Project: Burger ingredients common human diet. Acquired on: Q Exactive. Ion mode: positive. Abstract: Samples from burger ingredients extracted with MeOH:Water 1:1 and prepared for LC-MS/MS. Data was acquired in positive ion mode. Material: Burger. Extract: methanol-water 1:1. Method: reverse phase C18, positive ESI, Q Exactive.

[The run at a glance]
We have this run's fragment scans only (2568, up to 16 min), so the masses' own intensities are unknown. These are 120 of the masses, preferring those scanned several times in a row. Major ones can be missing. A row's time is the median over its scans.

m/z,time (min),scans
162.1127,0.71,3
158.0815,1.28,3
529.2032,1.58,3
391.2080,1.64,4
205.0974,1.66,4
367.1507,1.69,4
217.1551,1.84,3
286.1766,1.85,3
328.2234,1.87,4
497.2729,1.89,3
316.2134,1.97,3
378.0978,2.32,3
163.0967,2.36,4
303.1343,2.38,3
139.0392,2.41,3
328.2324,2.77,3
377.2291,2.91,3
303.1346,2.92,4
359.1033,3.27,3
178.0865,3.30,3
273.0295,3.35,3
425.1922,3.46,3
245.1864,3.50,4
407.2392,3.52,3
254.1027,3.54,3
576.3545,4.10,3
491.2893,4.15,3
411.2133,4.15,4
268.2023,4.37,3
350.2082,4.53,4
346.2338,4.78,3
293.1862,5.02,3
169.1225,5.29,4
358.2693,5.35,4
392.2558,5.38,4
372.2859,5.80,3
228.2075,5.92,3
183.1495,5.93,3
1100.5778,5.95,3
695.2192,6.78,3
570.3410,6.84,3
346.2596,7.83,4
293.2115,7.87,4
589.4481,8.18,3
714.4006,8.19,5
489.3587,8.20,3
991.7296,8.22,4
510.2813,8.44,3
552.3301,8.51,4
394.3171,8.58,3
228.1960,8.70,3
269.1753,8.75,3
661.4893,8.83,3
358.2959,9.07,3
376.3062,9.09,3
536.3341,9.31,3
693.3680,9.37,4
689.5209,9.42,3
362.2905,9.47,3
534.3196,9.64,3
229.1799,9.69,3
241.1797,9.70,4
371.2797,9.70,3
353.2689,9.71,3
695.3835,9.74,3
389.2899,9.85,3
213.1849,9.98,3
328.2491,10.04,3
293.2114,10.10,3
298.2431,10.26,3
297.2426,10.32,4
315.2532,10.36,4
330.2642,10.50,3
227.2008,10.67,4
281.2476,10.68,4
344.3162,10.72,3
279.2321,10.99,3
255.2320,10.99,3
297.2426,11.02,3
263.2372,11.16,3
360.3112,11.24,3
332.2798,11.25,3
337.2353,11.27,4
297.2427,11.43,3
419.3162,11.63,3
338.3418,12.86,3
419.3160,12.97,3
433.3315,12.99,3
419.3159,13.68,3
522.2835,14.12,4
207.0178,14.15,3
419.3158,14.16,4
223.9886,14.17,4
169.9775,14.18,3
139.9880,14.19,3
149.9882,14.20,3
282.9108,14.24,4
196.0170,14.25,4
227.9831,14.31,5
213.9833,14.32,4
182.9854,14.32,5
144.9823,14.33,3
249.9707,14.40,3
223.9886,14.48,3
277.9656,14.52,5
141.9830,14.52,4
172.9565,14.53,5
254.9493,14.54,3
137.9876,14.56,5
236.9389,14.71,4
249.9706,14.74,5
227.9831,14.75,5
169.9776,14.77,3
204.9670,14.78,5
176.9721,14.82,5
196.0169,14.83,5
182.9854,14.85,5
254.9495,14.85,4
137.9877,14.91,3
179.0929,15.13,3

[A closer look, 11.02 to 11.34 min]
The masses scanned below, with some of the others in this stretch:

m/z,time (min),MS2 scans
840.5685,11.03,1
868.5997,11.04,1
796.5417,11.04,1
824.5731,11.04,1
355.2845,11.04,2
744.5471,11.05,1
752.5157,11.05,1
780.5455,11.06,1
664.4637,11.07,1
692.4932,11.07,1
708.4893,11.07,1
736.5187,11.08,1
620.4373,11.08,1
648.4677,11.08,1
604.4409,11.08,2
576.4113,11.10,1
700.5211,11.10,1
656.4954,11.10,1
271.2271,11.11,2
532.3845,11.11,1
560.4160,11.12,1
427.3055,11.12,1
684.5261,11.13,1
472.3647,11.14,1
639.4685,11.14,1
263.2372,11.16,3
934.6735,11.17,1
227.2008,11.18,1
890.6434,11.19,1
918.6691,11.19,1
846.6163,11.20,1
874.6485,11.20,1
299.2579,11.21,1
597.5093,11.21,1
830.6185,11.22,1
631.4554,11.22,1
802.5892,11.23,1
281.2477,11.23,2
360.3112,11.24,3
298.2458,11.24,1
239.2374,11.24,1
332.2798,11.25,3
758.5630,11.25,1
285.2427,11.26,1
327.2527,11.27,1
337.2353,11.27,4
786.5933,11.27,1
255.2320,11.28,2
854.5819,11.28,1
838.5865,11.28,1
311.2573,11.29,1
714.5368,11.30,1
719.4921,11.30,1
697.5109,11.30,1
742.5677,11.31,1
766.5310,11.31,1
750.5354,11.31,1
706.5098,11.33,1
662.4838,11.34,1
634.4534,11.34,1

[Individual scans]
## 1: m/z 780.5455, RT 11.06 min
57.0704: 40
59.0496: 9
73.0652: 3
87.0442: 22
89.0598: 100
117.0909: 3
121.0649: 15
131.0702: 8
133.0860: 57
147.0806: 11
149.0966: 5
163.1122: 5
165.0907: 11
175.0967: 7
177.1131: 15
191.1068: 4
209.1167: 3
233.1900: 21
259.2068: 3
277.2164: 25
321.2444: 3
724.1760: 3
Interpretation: Likely formula C40H74O13 ([M+NH4]+, ion C40H78NO13+). Confidence 0.88.
Peak assignments: 57.0704 = C4H9+; 59.0496 = C3H7O+; 87.0442 = C4H7O2+; 89.0598 = C4H9O2+; 121.0649 = C8H9O+; 131.0702 = C6H11O3+; 133.0860 = C6H13O3+; 147.0806 = C10H11O+; 149.0966 = C10H13O+; 163.1122 = C11H15O+; 165.0907 = C10H13O2+; 175.0967 = C8H15O4+; 177.1131 = C8H17O4+; 191.1068 = C12H15O2+; 233.1900 = C16H25O+; 277.2164 = C18H29O2+
Possible structures for C40H74O13 [M+NH4]+ (probability): CCOCCOCCOCCOCCOCCOCCOCCOCCOCCOCCOCCOCCOc1ccc(C(C)(C)CC(C)(C)C)cc1 (in silico) (0.16); other (0.84)

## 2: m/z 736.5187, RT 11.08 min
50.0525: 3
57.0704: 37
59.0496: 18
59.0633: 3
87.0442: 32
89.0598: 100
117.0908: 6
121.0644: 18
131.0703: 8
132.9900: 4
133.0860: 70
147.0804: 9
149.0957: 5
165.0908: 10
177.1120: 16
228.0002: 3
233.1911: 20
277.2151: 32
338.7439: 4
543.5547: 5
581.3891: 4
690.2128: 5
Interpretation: Tentative composition C38H74NO12+. Confidence 0.57.
Peak assignments: 57.0704 = C4H9+; 59.0496 = C3H7O+; 87.0442 = C4H7O2+; 89.0598 = C4H9O2+; 117.0908 = C6H13O2+; 121.0644 = C8H9O+; 131.0703 = C6H11O3+; 133.0860 = C6H13O3+; 147.0804 = C10H11O+; 149.0957 = C10H13O+; 165.0908 = C10H13O2+; 177.1120 = C8H17O4+; 233.1911 = C16H25O+; 581.3891 = C29H57O11+
Possible structures for C38H70O12 [M+NH4]+ (probability): CCOCCOCCOCCOCCOCCOCCOCCOCCOCCOCCOCCOc1ccc(C(C)(C)CC(C)(C)C)cc1 (in silico) (0.17); other (0.83)

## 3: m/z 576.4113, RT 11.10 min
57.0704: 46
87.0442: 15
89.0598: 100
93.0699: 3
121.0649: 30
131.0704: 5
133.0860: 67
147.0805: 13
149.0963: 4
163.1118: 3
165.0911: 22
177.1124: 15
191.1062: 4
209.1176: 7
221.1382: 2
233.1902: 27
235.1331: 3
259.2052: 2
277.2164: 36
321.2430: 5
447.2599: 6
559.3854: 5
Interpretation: [M+NH4]+ of C30H54O9; best candidate, uncertain: Anapoe-X-114, CC(C)(C)CC(C)(C)c1ccc(OCCOCCOCCOCCOCCOCCOCCOCCO)cc1. Confidence 0.54.
Peak assignments: 57.0704 = C4H9+; 87.0442 = C4H7O2+; 89.0598 = C4H9O2+; 121.0649 = C8H9O+; 131.0704 = C6H11O3+; 133.0860 = C6H13O3+; 147.0805 = C10H11O+; 149.0963 = C10H13O+; 165.0911 = C10H13O2+; 177.1124 = C8H17O4+; 209.1176 = C12H17O3+; 233.1902 = C16H25O+; 277.2164 = C18H29O2+; 447.2599 = C22H39O9+; 559.3854 = C30H55O9+ (loss of NH3)
Possible structures for C30H54O9 [M+NH4]+ (probability): Anapoe-X-114, CC(C)(C)CC(C)(C)c1ccc(OCCOCCOCCOCCOCCOCCOCCOCCO)cc1 (0.54); CCCCCCCCc1ccc(OCCOCCOCCOCCOCCOCCOCCOCCO)cc1 (0.11); other (0.35)

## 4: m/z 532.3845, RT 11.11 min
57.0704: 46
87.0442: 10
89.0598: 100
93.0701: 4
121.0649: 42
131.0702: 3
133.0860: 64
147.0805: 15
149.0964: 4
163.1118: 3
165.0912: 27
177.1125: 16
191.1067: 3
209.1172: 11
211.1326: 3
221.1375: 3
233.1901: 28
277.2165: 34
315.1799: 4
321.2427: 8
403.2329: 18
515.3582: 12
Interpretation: [M+NH4]+ of C28H50O8, probably CC(C)(C)CC(C)(C)c1ccc(OCCOCCOCCOCCOCCOCCOCCO)cc1. Confidence 0.77.
Peak assignments: 57.0704 = C4H9+; 87.0442 = C4H7O2+; 121.0649 = C8H9O+; 147.0805 = C10H11O+; 149.0964 = C10H13O+; 165.0912 = C10H13O2+; 209.1172 = C12H17O3+; 233.1901 = C16H25O+; 277.2165 = C18H29O2+; 403.2329 = C20H35O8+; 515.3582 = C28H51O8+ (loss of NH3)
Possible structures for C28H50O8 [M+NH4]+ (probability): CC(C)(C)CC(C)(C)c1ccc(OCCOCCOCCOCCOCCOCCOCCO)cc1 (0.77); other (0.23)

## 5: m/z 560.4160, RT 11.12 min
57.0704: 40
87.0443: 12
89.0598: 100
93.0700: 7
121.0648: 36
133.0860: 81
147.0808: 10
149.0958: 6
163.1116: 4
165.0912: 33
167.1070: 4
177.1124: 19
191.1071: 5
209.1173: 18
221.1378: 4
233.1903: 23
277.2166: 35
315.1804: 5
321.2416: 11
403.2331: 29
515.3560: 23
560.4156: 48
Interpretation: [M+NH4]+ of C30H54O8; best candidate, uncertain: CCOCCOCCOCCOCCOCCOCCOCCOc1ccc(C(C)(C)CC(C)(C)C)cc1. Confidence 0.55. Class: Benzene and substituted derivatives.
Peak assignments: 57.0704 = C4H9+; 87.0443 = C4H7O2+; 93.0700 = C7H9+; 121.0648 = C8H9O+; 147.0808 = C10H11O+; 149.0958 = C10H13O+; 165.0912 = C10H13O2+; 167.1070 = C10H15O2+; 191.1071 = C12H15O2+; 209.1173 = C12H17O3+; 233.1903 = C16H25O+; 277.2166 = C18H29O2+; 315.1804 = C16H27O6+; 403.2331 = C20H35O8+; 560.4156 = precursor
Possible structures for C30H54O8 [M+NH4]+ (probability): CCOCCOCCOCCOCCOCCOCCOCCOc1ccc(C(C)(C)CC(C)(C)C)cc1 (0.55); other (0.45)

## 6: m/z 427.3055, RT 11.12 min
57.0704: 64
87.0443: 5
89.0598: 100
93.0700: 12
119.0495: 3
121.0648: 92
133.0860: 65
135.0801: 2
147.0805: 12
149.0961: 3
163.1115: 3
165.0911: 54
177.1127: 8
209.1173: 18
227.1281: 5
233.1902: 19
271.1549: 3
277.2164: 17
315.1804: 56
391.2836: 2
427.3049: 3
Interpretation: [M+H]+ of C24H42O6, probably CC(C)(C)CC(C)(C)c1ccc(OCCOCCOCCOCCOCCO)cc1. Confidence 0.70. Class: Benzene and substituted derivatives.
Peak assignments: 57.0704 = C4H9+; 87.0443 = C4H7O2+; 93.0700 = C7H9+; 121.0648 = C8H9O+; 147.0805 = C10H11O+; 165.0911 = C10H13O2+; 209.1173 = C12H17O3+; 227.1281 = C12H19O4+; 233.1902 = C16H25O+; 277.2164 = C18H29O2+; 315.1804 = C16H27O6+; 427.3049 = precursor
Possible structures for C24H42O6 [M+H]+ (probability): CC(C)(C)CC(C)(C)c1ccc(OCCOCCOCCOCCOCCO)cc1 (0.70); other (0.30)

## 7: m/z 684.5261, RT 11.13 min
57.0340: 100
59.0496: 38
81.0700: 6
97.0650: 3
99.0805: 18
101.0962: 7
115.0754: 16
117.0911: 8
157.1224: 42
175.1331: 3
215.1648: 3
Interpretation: Likely formula C35H70O11 ([M+NH4]+, ion C35H74NO11+). Confidence 0.90.
Peak assignments: 57.0340 = C3H5O+; 59.0496 = C3H7O+; 81.0700 = C6H9+; 99.0805 = C6H11O+; 101.0962 = C6H13O+; 115.0754 = C6H11O2+; 117.0911 = C6H13O2+; 157.1224 = C9H17O2+

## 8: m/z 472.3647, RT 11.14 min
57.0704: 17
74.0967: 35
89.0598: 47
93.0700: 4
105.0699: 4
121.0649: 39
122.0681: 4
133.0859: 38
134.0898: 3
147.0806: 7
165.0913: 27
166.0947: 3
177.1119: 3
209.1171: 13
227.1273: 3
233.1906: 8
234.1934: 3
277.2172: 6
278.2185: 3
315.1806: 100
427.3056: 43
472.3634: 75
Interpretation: Tentative composition C26H50NO6+. Confidence 0.59.
Peak assignments: 57.0704 = C4H9+; 93.0700 = C7H9+; 121.0649 = C8H9O+; 147.0806 = C10H11O+; 165.0913 = C10H13O2+; 209.1171 = C12H17O3+; 233.1906 = C16H25O+; 315.1806 = C16H27O6+; 427.3056 = C24H43O6+ (loss of C2H7N); 472.3634 = precursor

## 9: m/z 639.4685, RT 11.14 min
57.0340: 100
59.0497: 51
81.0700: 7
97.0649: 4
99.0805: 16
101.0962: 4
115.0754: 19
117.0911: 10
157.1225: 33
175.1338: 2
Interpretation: Tentative composition C33H67O11+. Confidence 0.66. Class: Organooxygen compounds.
Peak assignments: 57.0340 = C3H5O+; 59.0497 = C3H7O+; 81.0700 = C6H9+; 99.0805 = C6H11O+; 115.0754 = C6H11O2+; 117.0911 = C6H13O2+; 157.1225 = C9H17O2+
Possible structures (probability): PPG (11), CC(O)COC(C)COC(C)COC(C)COC(C)COC(C)COC(C)COC(C)COC(C)COC(C)COC(C)CO as [M+H-H2O]+ (0.08); C=CCOCC(C)OCC(C)OCC(C)OCC(C)OCC(C)OCC(C)OCC(C)OCC(C)OCC(C)OCC(C)O as [M+H]+ (in silico) (0.06); C=CCOC(C)COC(C)COC(C)COC(C)COC(C)COC(C)COC(C)COC(C)COC(C)COC(C)CO as [M+H]+ (in silico) (0.06); other (0.80)

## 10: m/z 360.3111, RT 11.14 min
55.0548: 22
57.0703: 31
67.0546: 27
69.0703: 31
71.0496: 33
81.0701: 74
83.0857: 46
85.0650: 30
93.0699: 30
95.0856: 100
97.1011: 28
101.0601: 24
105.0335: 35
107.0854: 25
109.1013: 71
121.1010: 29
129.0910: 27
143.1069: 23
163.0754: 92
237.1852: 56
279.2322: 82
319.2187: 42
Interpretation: Tentative composition C20H42NO4+. Confidence 0.59.
Peak assignments: 55.0548 = C4H7+; 57.0703 = C4H9+; 67.0546 = C5H7+; 69.0703 = C5H9+; 71.0496 = C4H7O+; 81.0701 = C6H9+; 83.0857 = C6H11+; 85.0650 = C5H9O+; 93.0699 = C7H9+; 95.0856 = C7H11+; 97.1011 = C7H13+; 101.0601 = C5H9O2+; 105.0335 = C7H5O+; 107.0854 = C8H11+; 109.1013 = C8H13+; 121.1010 = C9H13+; 129.0910 = C7H13O2+; 143.1069 = C8H15O2+; 279.2322 = C18H31O2+

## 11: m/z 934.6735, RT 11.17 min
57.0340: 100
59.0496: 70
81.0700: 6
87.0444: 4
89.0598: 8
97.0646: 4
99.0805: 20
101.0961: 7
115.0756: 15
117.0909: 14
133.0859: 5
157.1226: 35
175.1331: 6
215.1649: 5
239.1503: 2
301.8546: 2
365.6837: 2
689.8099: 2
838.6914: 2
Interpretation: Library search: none. Formula: undetermined. By mass alone: 157.1226 C9H17O2+, 117.0909 C6H13O2+, 115.0756 C6H11O2+, 101.0961 C6H13O+, 99.0805 C6H11O+, 89.0598 C4H9O2+, 81.0700 C6H9+, 59.0496 C3H7O+, 57.0340 C3H5O+.

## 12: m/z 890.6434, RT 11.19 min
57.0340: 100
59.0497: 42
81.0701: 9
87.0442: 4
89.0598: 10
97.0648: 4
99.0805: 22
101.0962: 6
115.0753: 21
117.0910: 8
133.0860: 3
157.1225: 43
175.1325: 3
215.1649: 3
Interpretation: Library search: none. Formula: undetermined. By mass alone: 157.1225 C9H17O2+, 117.0910 C6H13O2+, 115.0753 C6H11O2+, 101.0962 C6H13O+, 99.0805 C6H11O+, 89.0598 C4H9O2+, 81.0701 C6H9+, 59.0497 C3H7O+, 57.0340 C3H5O+.

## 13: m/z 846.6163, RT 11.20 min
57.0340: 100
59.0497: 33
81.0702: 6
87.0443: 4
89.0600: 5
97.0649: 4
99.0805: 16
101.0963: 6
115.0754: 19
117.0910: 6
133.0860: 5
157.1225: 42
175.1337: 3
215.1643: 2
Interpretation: Likely formula C42H84O15 ([M+NH4]+, ion C42H88NO15+). Confidence 0.73. Class: Organooxygen compounds.
Peak assignments: 57.0340 = C3H5O+; 59.0497 = C3H7O+; 81.0702 = C6H9+; 89.0600 = C4H9O2+; 99.0805 = C6H11O+; 101.0963 = C6H13O+; 115.0754 = C6H11O2+; 117.0910 = C6H13O2+; 133.0860 = C6H13O3+; 157.1225 = C9H17O2+
Possible structures for C42H84O15 [M+NH4]+ (probability): CC(O)COC(C)COC(C)COC(C)COC(C)COC(C)COC(C)COC(C)COC(C)COC(C)COC(C)COC(C)COC(C)COCC1CO1 (in silico) (0.07); CC(CO)OCC(C)OCC(C)OCC(C)OCC(C)OCC(C)OCC(C)OCC(C)OCC(C)OCC(C)OCC(C)OCC(C)OCC(C)OCC1CO1 (in silico) (0.06); other (0.87)

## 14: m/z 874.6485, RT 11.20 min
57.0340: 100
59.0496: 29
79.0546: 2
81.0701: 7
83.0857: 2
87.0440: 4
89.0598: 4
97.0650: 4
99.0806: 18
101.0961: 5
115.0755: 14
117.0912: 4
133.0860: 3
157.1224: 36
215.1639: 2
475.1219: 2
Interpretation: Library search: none. Formula: undetermined. By mass alone: 157.1224 C9H17O2+, 115.0755 C6H11O2+, 99.0806 C6H11O+, 81.0701 C6H9+, 59.0496 C3H7O+, 57.0340 C3H5O+.

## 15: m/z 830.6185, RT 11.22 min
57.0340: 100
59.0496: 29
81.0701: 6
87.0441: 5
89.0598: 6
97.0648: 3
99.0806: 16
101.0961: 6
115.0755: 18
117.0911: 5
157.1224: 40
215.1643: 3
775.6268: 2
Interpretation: Tentative composition C42H88NO14+. Confidence 0.56.
Peak assignments: 57.0340 = C3H5O+; 59.0496 = C3H7O+; 81.0701 = C6H9+; 87.0441 = C4H7O2+; 89.0598 = C4H9O2+; 99.0806 = C6H11O+; 101.0961 = C6H13O+; 115.0755 = C6H11O2+; 117.0911 = C6H13O2+; 157.1224 = C9H17O2+
Possible structures for C42H84O14 [M+NH4]+ (probability): C=CCOCC(C)OCC(C)OCC(C)OCC(C)OCC(C)OCC(C)OCC(C)OCC(C)OCC(C)OCC(C)OCC(C)OCC(C)OCC(C)O (in silico) (0.08); C=CCOC(C)COC(C)COC(C)COC(C)COC(C)COC(C)COC(C)COC(C)COC(C)COC(C)COC(C)COC(C)COC(C)CO (in silico) (0.05); other (0.87)

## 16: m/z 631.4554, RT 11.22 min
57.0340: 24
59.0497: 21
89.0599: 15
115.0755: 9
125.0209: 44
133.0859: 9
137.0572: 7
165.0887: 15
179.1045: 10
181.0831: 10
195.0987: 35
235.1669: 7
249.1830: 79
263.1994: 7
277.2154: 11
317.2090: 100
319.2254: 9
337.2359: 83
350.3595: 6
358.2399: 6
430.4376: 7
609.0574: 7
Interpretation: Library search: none. Formula candidates: C36H64NaO7+, score 0.10. By mass alone: 133.0859 C6H13O3+, 115.0755 C6H11O2+, 89.0599 C4H9O2+, 59.0497 C3H7O+, 57.0340 C3H5O+.

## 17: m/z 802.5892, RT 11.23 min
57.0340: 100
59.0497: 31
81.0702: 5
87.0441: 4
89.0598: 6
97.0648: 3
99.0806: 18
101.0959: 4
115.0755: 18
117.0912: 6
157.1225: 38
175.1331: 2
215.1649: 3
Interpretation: Tentative composition C40H84NO14+. Confidence 0.67.
Peak assignments: 57.0340 = C3H5O+; 59.0497 = C3H7O+; 81.0702 = C6H9+; 87.0441 = C4H7O2+; 89.0598 = C4H9O2+; 99.0806 = C6H11O+; 101.0959 = C6H13O+; 115.0755 = C6H11O2+; 117.0912 = C6H13O2+; 157.1225 = C9H17O2+

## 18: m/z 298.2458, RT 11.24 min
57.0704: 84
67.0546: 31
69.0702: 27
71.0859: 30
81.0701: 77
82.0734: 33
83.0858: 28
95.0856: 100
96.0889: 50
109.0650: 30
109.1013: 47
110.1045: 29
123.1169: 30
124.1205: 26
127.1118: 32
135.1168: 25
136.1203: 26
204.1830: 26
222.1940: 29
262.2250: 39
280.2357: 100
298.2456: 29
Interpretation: Ion formula C18H33O3+; adduct and structure open. What was isolated is the M+1 isotope of that ion. Confidence 0.96.

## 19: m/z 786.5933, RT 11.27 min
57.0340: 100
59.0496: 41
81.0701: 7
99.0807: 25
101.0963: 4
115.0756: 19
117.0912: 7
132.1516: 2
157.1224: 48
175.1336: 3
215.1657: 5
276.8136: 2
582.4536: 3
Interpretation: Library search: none. Formula: undetermined. By mass alone: 157.1224 C9H17O2+, 117.0912 C6H13O2+, 115.0756 C6H11O2+, 99.0807 C6H11O+, 81.0701 C6H9+, 59.0496 C3H7O+, 57.0340 C3H5O+.

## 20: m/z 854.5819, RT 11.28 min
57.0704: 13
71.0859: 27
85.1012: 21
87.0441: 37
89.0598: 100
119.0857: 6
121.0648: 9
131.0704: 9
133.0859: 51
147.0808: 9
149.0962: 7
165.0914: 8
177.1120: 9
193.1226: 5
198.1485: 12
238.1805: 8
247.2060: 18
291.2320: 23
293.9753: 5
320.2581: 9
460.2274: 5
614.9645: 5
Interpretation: [M+NH4]+ of C43H80O15; a weak lead is CCCCCCCCCc1ccc(OCCOCCOCCOCCOCCOCCOCCOCCOCCOCCOCCOCCOCCOCCO)cc1 or something close to it. Confidence 0.52.
Peak assignments: 57.0704 = C4H9+; 71.0859 = C5H11+; 85.1012 = C6H13+; 87.0441 = C4H7O2+; 89.0598 = C4H9O2+; 119.0857 = C9H11+; 121.0648 = C8H9O+; 131.0704 = C6H11O3+; 133.0859 = C6H13O3+; 147.0808 = C10H11O+; 149.0962 = C10H13O+; 165.0914 = C10H13O2+; 177.1120 = C8H17O4+; 193.1226 = C12H17O2+; 198.1485 = C11H20NO2+; 238.1805 = C14H24NO2+; 247.2060 = C17H27O+; 291.2320 = C19H31O2+; 320.2581 = C20H34NO2+
Possible structures for C43H80O15 [M+NH4]+ (probability): CCCCCCCCCc1ccc(OCCOCCOCCOCCOCCOCCOCCOCCOCCOCCOCCOCCOCCOCCO)cc1 (0.33); CCC(C)CCC(CC)c1ccc(OCCOCCOCCOCCOCCOCCOCCOCCOCCOCCOCCOCCOCCOCCO)cc1 (0.06); CCCCCCC(C)(C)c1ccc(OCCOCCOCCOCCOCCOCCOCCOCCOCCOCCOCCOCCOCCOCCO)cc1 (0.04); other (0.57)

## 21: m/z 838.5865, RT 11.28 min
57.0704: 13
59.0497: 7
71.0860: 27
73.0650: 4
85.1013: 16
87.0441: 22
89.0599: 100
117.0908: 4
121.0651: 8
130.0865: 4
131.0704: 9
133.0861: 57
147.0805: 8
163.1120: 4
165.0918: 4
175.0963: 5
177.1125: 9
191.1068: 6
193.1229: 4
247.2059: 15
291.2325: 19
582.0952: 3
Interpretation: Tentative composition C43H84NO14+. Confidence 0.68.
Peak assignments: 57.0704 = C4H9+; 59.0497 = C3H7O+; 71.0860 = C5H11+; 73.0650 = C4H9O+; 85.1013 = C6H13+; 87.0441 = C4H7O2+; 89.0599 = C4H9O2+; 121.0651 = C8H9O+; 131.0704 = C6H11O3+; 133.0861 = C6H13O3+; 147.0805 = C10H11O+; 175.0963 = C8H15O4+; 177.1125 = C8H17O4+; 191.1068 = C12H15O2+; 193.1229 = C12H17O2+; 247.2059 = C17H27O+; 291.2325 = C19H31O2+

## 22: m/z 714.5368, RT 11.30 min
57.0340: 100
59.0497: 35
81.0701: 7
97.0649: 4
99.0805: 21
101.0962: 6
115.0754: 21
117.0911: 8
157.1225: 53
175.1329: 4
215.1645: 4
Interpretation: Tentative composition C36H76NO12+. Confidence 0.57.
Peak assignments: 57.0340 = C3H5O+; 59.0497 = C3H7O+; 81.0701 = C6H9+; 99.0805 = C6H11O+; 101.0962 = C6H13O+; 115.0754 = C6H11O2+; 117.0911 = C6H13O2+; 157.1225 = C9H17O2+
Possible structures for C36H72O12 [M+NH4]+ (probability): C=CCOCC(C)OCC(C)OCC(C)OCC(C)OCC(C)OCC(C)OCC(C)OCC(C)OCC(C)OCC(C)OCC(C)O (in silico) (0.14); other (0.86)

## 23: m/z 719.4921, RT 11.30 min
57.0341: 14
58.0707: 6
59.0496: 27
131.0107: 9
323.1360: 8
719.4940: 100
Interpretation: Tentative composition C36H72NaO12+. This ion alone may not settle the call. Confidence 0.72.
Peak assignments: 57.0341 = C3H5O+; 59.0496 = C3H7O+; 719.4940 = precursor

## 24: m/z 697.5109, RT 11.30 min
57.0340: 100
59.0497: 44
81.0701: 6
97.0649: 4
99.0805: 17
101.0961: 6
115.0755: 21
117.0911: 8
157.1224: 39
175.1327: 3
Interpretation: Tentative composition C36H73O12+. Confidence 0.73.
Peak assignments: 57.0340 = C3H5O+; 59.0497 = C3H7O+; 81.0701 = C6H9+; 97.0649 = C6H9O+; 99.0805 = C6H11O+; 101.0961 = C6H13O+; 115.0755 = C6H11O2+; 117.0911 = C6H13O2+; 157.1224 = C9H17O2+
Possible structures (probability): PPG (12), CC(O)COC(C)COC(C)COC(C)COC(C)COC(C)COC(C)COC(C)COC(C)COC(C)COC(C)COC(C)CO as [M+H-H2O]+ (0.11); C=CCOCC(C)OCC(C)OCC(C)OCC(C)OCC(C)OCC(C)OCC(C)OCC(C)OCC(C)OCC(C)OCC(C)O as [M+H]+ (in silico) (0.06); C=CCOC(C)COC(C)COC(C)COC(C)COC(C)COC(C)COC(C)COC(C)COC(C)COC(C)COC(C)CO as [M+H]+ (in silico) (0.05); C=CCOCC(C)OCC(C)OCC(C)OCC(C)OCC(C)O as [2M+H]+ (0.05); other (0.73)

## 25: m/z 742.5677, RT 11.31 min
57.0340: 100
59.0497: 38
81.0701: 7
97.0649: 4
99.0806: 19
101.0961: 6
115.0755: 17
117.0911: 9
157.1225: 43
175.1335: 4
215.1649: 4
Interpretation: Tentative composition C38H80NO12+. Confidence 0.68.
Peak assignments: 57.0340 = C3H5O+; 59.0497 = C3H7O+; 81.0701 = C6H9+; 99.0806 = C6H11O+; 101.0961 = C6H13O+; 115.0755 = C6H11O2+; 117.0911 = C6H13O2+; 157.1225 = C9H17O2+
Possible structures for C38H76O12 [M+NH4]+ (probability): C=CCOC(C)COC(C)COC(C)COC(C)COC(C)COC(C)COC(C)COC(C)COC(C)COC(C)COC(C)COCC (in silico) (0.14); other (0.86)

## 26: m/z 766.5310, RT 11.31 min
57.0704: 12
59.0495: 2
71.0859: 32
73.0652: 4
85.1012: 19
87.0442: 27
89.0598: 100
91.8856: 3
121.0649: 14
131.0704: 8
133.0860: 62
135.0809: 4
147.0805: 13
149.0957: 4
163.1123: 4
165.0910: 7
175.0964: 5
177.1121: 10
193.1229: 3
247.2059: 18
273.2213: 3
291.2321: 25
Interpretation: [M+NH4]+ of C39H72O13; a weak lead is CCCCCCCCCc1ccc(OCCOCCOCCOCCOCCOCCOCCOCCOCCOCCOCCOCCO)cc1 or something close to it. Confidence 0.53. Class: Phenol ethers.
Peak assignments: 57.0704 = C4H9+; 71.0859 = C5H11+; 85.1012 = C6H13+; 87.0442 = C4H7O2+; 89.0598 = C4H9O2+; 121.0649 = C8H9O+; 131.0704 = C6H11O3+; 133.0860 = C6H13O3+; 135.0809 = C9H11O+; 147.0805 = C10H11O+; 149.0957 = C10H13O+; 163.1123 = C11H15O+; 165.0910 = C10H13O2+; 175.0964 = C8H15O4+; 177.1121 = C8H17O4+; 247.2059 = C17H27O+; 291.2321 = C19H31O2+
Possible structures for C39H72O13 [M+NH4]+ (probability): CCCCCCCCCc1ccc(OCCOCCOCCOCCOCCOCCOCCOCCOCCOCCOCCOCCO)cc1 (0.34); CCCCCCC(C)(C)c1ccc(OCCOCCOCCOCCOCCOCCOCCOCCOCCOCCOCCOCCO)cc1 (0.10); CCC(C)CCC(CC)c1ccc(OCCOCCOCCOCCOCCOCCOCCOCCOCCOCCOCCOCCO)cc1 (0.06); CCCCC(CCCC)c1ccc(OCCOCCOCCOCCOCCOCCOCCOCCOCCOCCOCCOCCO)cc1 (0.03); other (0.47)

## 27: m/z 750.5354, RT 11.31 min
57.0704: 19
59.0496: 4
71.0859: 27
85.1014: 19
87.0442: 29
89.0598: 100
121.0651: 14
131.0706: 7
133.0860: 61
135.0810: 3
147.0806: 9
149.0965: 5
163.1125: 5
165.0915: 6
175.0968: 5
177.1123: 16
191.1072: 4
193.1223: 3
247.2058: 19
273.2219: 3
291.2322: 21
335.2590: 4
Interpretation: Tentative composition C39H76NO12+. Confidence 0.64.
Peak assignments: 57.0704 = C4H9+; 59.0496 = C3H7O+; 71.0859 = C5H11+; 85.1014 = C6H13+; 87.0442 = C4H7O2+; 89.0598 = C4H9O2+; 121.0651 = C8H9O+; 131.0706 = C6H11O3+; 133.0860 = C6H13O3+; 147.0806 = C10H11O+; 149.0965 = C10H13O+; 163.1125 = C11H15O+; 165.0915 = C10H13O2+; 175.0968 = C8H15O4+; 177.1123 = C8H17O4+; 247.2058 = C17H27O+; 291.2322 = C19H31O2+
Possible structures for C39H72O12 [M+NH4]+ (probability): CCCCCCCCCc1ccc(OCCOCCOCCOCCOCCOCCOCCOCCOCCOCCOCCOCC)cc1 (0.13); other (0.87)

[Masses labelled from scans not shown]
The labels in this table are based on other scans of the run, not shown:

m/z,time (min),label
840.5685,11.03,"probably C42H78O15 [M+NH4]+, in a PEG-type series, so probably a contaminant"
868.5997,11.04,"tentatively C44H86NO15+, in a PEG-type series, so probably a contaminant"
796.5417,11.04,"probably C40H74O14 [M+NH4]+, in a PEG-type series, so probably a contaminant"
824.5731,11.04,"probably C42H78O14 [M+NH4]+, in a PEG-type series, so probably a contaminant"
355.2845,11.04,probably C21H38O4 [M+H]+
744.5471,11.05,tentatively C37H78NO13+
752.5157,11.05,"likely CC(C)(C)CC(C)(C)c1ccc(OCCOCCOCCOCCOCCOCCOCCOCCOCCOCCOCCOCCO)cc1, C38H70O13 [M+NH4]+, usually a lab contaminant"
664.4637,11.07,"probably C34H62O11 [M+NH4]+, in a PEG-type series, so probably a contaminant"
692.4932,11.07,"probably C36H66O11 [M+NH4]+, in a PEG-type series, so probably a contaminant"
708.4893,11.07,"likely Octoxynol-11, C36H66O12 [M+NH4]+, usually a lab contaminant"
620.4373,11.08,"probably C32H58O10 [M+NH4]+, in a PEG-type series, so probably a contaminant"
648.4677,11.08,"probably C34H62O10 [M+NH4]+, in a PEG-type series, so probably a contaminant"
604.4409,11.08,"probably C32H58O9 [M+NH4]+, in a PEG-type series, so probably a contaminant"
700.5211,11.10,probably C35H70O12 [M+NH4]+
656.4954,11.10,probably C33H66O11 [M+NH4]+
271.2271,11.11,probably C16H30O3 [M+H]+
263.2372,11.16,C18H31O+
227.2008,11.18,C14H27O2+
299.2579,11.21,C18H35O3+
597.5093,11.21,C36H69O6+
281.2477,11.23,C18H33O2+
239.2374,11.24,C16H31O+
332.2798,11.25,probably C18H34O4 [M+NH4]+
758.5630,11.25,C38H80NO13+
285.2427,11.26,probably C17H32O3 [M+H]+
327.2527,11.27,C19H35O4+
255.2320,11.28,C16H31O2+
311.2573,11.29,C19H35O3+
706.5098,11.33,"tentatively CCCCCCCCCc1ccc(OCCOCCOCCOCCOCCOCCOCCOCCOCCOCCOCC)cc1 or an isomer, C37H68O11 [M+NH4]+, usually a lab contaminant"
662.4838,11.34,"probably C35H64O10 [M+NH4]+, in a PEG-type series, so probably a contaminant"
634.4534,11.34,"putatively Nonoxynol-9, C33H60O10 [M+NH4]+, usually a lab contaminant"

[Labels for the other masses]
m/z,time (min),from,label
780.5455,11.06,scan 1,"probably C40H74O13 [M+NH4]+, in a PEG-type series, so probably a contaminant"
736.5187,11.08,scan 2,"tentatively C38H74NO12+, in a PEG-type series, so probably a contaminant"
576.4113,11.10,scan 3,"tentatively Anapoe-X-114, C30H54O9 [M+NH4]+, usually a lab contaminant"
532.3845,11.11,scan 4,"likely CC(C)(C)CC(C)(C)c1ccc(OCCOCCOCCOCCOCCOCCOCCO)cc1, C28H50O8 [M+NH4]+, usually a lab contaminant"
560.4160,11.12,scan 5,"tentatively CCOCCOCCOCCOCCOCCOCCOCCOc1ccc(C(C)(C)CC(C)(C)C)cc1, C30H54O8 [M+NH4]+, usually a lab contaminant"
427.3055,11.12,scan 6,"likely CC(C)(C)CC(C)(C)c1ccc(OCCOCCOCCOCCOCCO)cc1, C24H42O6 [M+H]+, usually a lab contaminant"
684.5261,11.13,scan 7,probably C35H70O11 [M+NH4]+
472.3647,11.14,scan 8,"tentatively C26H50NO6+, in a PEG-type series, so probably a contaminant"
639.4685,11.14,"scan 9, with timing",probably [M+H]+ of the molecule that gives 656.4954 (C33H66O11)
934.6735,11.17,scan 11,unknown
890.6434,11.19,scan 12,unknown
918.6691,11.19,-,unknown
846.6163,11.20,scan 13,probably C42H84O15 [M+NH4]+
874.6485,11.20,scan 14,unknown
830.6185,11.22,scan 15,tentatively C42H88NO14+
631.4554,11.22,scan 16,unknown
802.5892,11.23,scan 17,tentatively C40H84NO14+
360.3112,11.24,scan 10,tentatively C20H42NO4+
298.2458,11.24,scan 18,perhaps an isotope peak of C18H33O3+
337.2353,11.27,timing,probably [M+Na]+ of the molecule that gives 332.2798 (C18H34O4)
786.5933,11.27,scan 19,unknown
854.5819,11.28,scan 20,"tentatively CCCCCCCCCc1ccc(OCCOCCOCCOCCOCCOCCOCCOCCOCCOCCOCCOCCOCCOCCO)cc1 or an isomer, C43H80O15 [M+NH4]+, usually a lab contaminant"
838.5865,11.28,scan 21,tentatively C43H84NO14+
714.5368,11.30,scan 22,tentatively C36H76NO12+
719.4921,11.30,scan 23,tentatively C36H72NaO12+
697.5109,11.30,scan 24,tentatively C36H73O12+
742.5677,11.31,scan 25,tentatively C38H80NO12+
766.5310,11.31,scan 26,"tentatively CCCCCCCCCc1ccc(OCCOCCOCCOCCOCCOCCOCCOCCOCCOCCOCCOCCO)cc1 or an isomer, C39H72O13 [M+NH4]+, usually a lab contaminant"
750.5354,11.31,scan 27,"tentatively C39H76NO12+, in a PEG-type series, so probably a contaminant"

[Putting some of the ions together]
- At 11.10 min, 2 masses probably come from one molecule, C33H66O11: 656.4954 [M+NH4]+ and 639.4685 [M+H]+.
- At 11.25 min, 2 masses probably come from one molecule, C18H34O4: 332.2798 [M+NH4]+ and 337.2353 [M+Na]+.